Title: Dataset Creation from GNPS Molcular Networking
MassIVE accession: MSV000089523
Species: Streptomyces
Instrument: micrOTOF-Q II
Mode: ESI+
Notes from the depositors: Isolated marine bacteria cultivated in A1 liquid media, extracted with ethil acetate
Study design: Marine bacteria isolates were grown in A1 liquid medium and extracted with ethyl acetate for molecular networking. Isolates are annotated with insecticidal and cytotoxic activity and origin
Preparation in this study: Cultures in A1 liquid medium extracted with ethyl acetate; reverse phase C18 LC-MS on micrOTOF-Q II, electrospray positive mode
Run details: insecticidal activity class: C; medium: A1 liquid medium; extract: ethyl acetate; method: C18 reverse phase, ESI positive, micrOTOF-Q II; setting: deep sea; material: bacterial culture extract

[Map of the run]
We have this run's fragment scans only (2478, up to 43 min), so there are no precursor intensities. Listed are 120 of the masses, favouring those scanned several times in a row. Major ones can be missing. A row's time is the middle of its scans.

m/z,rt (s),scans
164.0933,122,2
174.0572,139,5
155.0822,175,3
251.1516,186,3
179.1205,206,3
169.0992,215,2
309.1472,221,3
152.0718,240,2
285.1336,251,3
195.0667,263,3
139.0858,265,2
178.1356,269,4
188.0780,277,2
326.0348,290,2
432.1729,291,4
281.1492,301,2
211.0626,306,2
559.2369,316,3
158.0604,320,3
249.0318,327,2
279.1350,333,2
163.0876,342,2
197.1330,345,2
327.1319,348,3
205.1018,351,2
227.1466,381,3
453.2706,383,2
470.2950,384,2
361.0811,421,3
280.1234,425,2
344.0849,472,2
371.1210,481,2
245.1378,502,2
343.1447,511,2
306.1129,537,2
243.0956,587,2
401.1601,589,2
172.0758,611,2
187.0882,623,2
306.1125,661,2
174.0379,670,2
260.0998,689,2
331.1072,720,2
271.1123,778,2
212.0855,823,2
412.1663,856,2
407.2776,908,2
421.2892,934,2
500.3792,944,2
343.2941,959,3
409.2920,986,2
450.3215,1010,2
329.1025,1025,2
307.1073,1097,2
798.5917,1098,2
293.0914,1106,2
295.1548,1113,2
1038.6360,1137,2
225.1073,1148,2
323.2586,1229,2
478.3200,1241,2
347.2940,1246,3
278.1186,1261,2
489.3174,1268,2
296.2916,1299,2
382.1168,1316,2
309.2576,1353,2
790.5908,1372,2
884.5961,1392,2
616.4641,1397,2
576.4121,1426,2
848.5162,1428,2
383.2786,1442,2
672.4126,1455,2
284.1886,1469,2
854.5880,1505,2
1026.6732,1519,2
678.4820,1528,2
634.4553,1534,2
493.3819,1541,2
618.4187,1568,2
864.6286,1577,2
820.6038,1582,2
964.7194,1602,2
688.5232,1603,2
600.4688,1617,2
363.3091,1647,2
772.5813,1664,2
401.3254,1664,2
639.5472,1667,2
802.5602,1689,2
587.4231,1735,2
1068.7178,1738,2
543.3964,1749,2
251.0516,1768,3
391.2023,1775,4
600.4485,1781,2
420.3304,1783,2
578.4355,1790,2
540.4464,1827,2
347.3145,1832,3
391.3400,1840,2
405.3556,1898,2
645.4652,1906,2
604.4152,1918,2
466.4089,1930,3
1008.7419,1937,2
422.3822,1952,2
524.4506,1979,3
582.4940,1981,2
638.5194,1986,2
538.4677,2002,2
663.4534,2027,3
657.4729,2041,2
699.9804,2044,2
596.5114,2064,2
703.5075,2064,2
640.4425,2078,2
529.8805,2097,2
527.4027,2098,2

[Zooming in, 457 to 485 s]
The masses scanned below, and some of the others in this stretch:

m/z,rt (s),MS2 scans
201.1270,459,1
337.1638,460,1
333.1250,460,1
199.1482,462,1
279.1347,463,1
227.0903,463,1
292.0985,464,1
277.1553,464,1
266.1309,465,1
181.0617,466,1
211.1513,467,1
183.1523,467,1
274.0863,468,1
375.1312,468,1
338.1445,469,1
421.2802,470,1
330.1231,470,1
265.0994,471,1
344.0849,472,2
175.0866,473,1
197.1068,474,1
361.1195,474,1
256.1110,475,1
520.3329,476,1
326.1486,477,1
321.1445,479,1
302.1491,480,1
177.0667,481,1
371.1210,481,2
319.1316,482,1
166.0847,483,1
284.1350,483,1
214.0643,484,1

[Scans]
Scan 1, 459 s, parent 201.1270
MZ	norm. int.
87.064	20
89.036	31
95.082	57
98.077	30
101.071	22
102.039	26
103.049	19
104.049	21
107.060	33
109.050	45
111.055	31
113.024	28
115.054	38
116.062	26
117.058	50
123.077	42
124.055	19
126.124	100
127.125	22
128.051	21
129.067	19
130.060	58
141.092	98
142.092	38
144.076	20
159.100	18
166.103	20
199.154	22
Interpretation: Small ions: 115.054 C9H7+.

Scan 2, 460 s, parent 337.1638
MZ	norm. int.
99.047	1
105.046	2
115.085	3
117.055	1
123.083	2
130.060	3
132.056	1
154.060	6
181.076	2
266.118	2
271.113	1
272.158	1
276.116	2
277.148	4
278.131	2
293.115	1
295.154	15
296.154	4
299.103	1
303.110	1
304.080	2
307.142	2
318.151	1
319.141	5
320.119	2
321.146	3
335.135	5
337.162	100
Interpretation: Small ions: 115.085 C5H11N2O+.

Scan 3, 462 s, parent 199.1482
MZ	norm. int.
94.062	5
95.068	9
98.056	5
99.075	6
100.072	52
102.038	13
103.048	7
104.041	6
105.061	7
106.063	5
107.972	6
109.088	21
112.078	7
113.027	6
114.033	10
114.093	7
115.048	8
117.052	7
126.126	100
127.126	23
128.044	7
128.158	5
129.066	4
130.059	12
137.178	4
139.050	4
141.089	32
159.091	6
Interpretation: No annotation.

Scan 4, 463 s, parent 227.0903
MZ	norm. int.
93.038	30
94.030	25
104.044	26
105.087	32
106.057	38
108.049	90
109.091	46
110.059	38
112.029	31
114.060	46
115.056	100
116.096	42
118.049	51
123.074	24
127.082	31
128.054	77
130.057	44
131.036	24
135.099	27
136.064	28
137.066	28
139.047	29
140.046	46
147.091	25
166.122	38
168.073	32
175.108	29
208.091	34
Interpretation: Small ions: 147.091 C9H11N2+, 118.049 C4H8NO3+.

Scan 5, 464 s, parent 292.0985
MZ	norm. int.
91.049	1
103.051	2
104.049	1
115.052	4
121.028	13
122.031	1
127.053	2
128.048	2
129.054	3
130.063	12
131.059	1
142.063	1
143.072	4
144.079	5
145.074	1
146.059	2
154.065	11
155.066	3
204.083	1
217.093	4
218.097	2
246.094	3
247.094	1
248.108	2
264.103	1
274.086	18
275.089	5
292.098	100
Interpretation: Likely formula C18H13NO3 ([M+H]+, ion C18H14NO3+). (p = 0.91).
Peak assignments:
- 292.098 precursor
- 274.086 C18H12NO2+
- 154.065 C11H8N+
- 146.059 C9H8NO+
- 144.079 C10H10N+
- 143.072 C10H9N+•
- 128.048 C9H6N+
- 127.053 C10H7+
- 121.028 C7H5O2+
- 104.049 C7H6N+

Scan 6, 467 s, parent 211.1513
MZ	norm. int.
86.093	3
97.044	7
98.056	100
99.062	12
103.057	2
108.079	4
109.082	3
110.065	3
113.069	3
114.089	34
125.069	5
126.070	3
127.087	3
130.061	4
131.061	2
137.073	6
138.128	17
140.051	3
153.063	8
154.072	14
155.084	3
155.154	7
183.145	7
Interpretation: No confident match or formula.

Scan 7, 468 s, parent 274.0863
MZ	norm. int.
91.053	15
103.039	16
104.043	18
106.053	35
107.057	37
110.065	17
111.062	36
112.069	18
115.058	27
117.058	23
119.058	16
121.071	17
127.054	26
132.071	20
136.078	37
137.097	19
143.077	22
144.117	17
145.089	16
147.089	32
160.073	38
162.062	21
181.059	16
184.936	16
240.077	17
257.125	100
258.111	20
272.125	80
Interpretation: Tentative composition C18H12NO2+. This ion alone may not settle the call. Much of the strong signal is not assigned to this ion.

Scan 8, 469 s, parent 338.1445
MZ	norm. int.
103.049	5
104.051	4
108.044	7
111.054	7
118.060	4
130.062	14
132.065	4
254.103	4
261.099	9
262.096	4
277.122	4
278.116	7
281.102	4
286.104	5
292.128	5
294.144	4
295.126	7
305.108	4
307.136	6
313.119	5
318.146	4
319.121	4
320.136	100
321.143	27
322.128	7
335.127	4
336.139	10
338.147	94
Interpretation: Ranked ion formulas (unconfirmed): C14H20N5O5+ 0.15. Small ions: 111.054 C5H7N2O+.

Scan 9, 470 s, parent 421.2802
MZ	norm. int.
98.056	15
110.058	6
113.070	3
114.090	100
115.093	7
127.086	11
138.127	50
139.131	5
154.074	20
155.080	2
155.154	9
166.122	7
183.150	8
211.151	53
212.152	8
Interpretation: Tentative composition C22H37N4O4+. (p = 0.65).
Peak assignments:
- 166.122 C10H16NO+
- 155.154 C9H19N2+
- 154.074 C7H10N2O2+•
- 138.127 C9H16N+
- 127.086 C6H11N2O+
- 114.090 C6H12NO+

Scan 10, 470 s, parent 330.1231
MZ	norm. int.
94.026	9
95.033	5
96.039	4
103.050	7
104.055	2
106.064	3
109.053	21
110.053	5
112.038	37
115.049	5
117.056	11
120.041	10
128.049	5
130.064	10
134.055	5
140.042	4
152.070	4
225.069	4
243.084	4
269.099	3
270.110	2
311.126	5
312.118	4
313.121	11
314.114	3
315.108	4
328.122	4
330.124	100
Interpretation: Small ions: 128.049 C9H6N+, 106.064 C7H8N+.

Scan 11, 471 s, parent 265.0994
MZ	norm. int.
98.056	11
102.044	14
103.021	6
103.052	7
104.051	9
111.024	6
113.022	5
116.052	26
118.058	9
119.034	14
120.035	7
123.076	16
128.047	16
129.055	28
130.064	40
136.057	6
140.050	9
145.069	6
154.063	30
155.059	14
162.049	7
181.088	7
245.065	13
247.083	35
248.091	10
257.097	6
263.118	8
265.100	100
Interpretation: Losses from the precursor: C5H7NO3 to 136.057.

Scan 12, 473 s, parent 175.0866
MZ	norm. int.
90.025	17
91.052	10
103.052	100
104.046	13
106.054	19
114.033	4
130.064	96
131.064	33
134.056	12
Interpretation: Tentative composition C10H11N2O+. A better scan would help confirm this. Much of the strong signal is not assigned to this ion.

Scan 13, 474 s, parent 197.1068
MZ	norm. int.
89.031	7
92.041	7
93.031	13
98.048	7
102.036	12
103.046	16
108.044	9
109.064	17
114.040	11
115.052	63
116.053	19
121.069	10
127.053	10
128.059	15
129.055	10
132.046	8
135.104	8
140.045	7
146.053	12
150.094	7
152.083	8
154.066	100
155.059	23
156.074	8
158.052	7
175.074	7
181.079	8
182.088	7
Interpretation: Tentative composition C13H13N2+. Much of the strong signal is not assigned to this ion.

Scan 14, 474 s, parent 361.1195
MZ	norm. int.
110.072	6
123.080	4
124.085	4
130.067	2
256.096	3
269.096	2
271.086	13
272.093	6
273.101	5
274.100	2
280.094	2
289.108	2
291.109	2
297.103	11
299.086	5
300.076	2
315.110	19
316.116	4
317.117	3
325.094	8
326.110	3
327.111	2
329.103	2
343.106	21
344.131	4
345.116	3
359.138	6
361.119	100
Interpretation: Tentative composition C21H17N2O4+. (p = 0.60).
Peak assignments:
- 361.119 precursor
- 343.106 C21H15N2O3+
- 325.094 C21H13N2O2+
- 315.110 C20H15N2O2+
- 297.103 C20H13N2O+
- 280.094 C17H14NO3+
- 273.101 C18H13N2O+
- 272.093 C18H12N2O+•
- 271.086 C18H11N2O+
- 269.096 C20H13O+
- 256.096 C15H14NO3+

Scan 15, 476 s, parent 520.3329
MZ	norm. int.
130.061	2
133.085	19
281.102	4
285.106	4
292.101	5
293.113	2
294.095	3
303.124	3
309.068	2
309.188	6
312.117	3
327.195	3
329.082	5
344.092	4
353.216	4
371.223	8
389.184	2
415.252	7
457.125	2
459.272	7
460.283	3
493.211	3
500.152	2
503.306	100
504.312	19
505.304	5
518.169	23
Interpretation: Likely undecaethylene glycol, OCCOCCOCCOCCOCCOCCOCCOCCOCCOCCOCCO (C22H46O12, [M+NH4]+). (p = 0.79). Likely class: Organooxygen compounds. A better scan would help confirm this.
Peak assignments:
- 503.306 C22H47O12+
- 415.252 C18H39O10+ (*OCCOCCOCCOCCOCCOCCOCCOCCOCCO)
- 371.223 C16H35O9+ (*OCCOCCOCCOCCOCCOCCOCCOCCO)
- 133.085 C6H13O3+ (*CCOCCOCCO)
Ranked candidates for C22H46O12 [M+NH4]+:
- 79% undecaethylene glycol, OCCOCCOCCOCCOCCOCCOCCOCCOCCOCCOCCO
- 21% something else

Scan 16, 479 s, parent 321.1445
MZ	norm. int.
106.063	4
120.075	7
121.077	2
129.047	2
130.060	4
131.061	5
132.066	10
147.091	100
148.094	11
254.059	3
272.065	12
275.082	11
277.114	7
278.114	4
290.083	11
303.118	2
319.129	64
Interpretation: Tentative composition C16H21N2O5+.

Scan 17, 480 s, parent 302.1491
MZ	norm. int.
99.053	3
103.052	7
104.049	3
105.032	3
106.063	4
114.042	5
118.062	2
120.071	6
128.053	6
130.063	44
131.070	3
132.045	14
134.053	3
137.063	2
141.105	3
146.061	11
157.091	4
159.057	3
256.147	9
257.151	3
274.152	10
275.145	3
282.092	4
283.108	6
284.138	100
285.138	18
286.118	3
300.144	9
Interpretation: Ranked ion formulas (unconfirmed): C16H20N3O3+ 0.89. Top candidate: [M+H]+ of C16H19N3O3. If C16H20N3O3+: assigned product ions: 284.138 C16H18N3O2+, 274.152 C15H20N3O2+, 132.045 C8H6NO+, 130.063 C9H8N+. Losses from the precursor: H2O to 284.138.

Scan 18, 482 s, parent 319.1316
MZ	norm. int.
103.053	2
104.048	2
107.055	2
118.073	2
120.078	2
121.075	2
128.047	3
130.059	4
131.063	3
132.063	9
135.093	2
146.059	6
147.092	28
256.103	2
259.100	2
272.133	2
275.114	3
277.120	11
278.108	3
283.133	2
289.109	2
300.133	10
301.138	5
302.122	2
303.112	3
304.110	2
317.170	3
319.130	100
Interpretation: Losses from the precursor: C2H2O to 277.120. Small ions: 121.075 C7H9N2+.

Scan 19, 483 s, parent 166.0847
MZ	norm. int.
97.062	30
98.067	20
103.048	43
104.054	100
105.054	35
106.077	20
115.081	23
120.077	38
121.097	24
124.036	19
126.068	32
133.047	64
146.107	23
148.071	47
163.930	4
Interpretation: Tentative composition C9H12NO2+. The call may need more than this one scan. Much of the strong signal is not assigned to this ion.

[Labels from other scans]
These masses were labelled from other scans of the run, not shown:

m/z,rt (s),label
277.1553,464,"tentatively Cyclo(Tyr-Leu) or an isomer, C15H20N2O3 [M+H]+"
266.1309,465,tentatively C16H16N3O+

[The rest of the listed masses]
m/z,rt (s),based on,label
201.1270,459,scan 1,unknown
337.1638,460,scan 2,unknown
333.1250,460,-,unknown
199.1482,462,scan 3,unknown
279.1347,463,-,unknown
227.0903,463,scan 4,unknown
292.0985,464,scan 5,probably C18H13NO3 [M+H]+
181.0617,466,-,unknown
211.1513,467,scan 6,unknown
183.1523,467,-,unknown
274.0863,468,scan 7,tentatively C18H12NO2+ (the spectrum may be mixed)
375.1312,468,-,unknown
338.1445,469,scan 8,unknown
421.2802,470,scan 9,tentatively C22H37N4O4+
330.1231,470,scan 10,unknown
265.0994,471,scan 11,unknown
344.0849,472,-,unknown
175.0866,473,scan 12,tentatively C10H11N2O+ (the spectrum may be mixed)
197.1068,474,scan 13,tentatively C13H13N2+ (the spectrum may be mixed)
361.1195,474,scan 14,tentatively C21H17N2O4+
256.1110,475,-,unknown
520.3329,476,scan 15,"likely undecaethylene glycol, C22H46O12 [M+NH4]+, usually a lab contaminant"
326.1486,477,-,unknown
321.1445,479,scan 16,tentatively C16H21N2O5+
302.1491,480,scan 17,unknown
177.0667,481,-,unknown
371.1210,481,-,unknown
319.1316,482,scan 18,unknown
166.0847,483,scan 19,tentatively C9H12NO2+ (the spectrum may be mixed)
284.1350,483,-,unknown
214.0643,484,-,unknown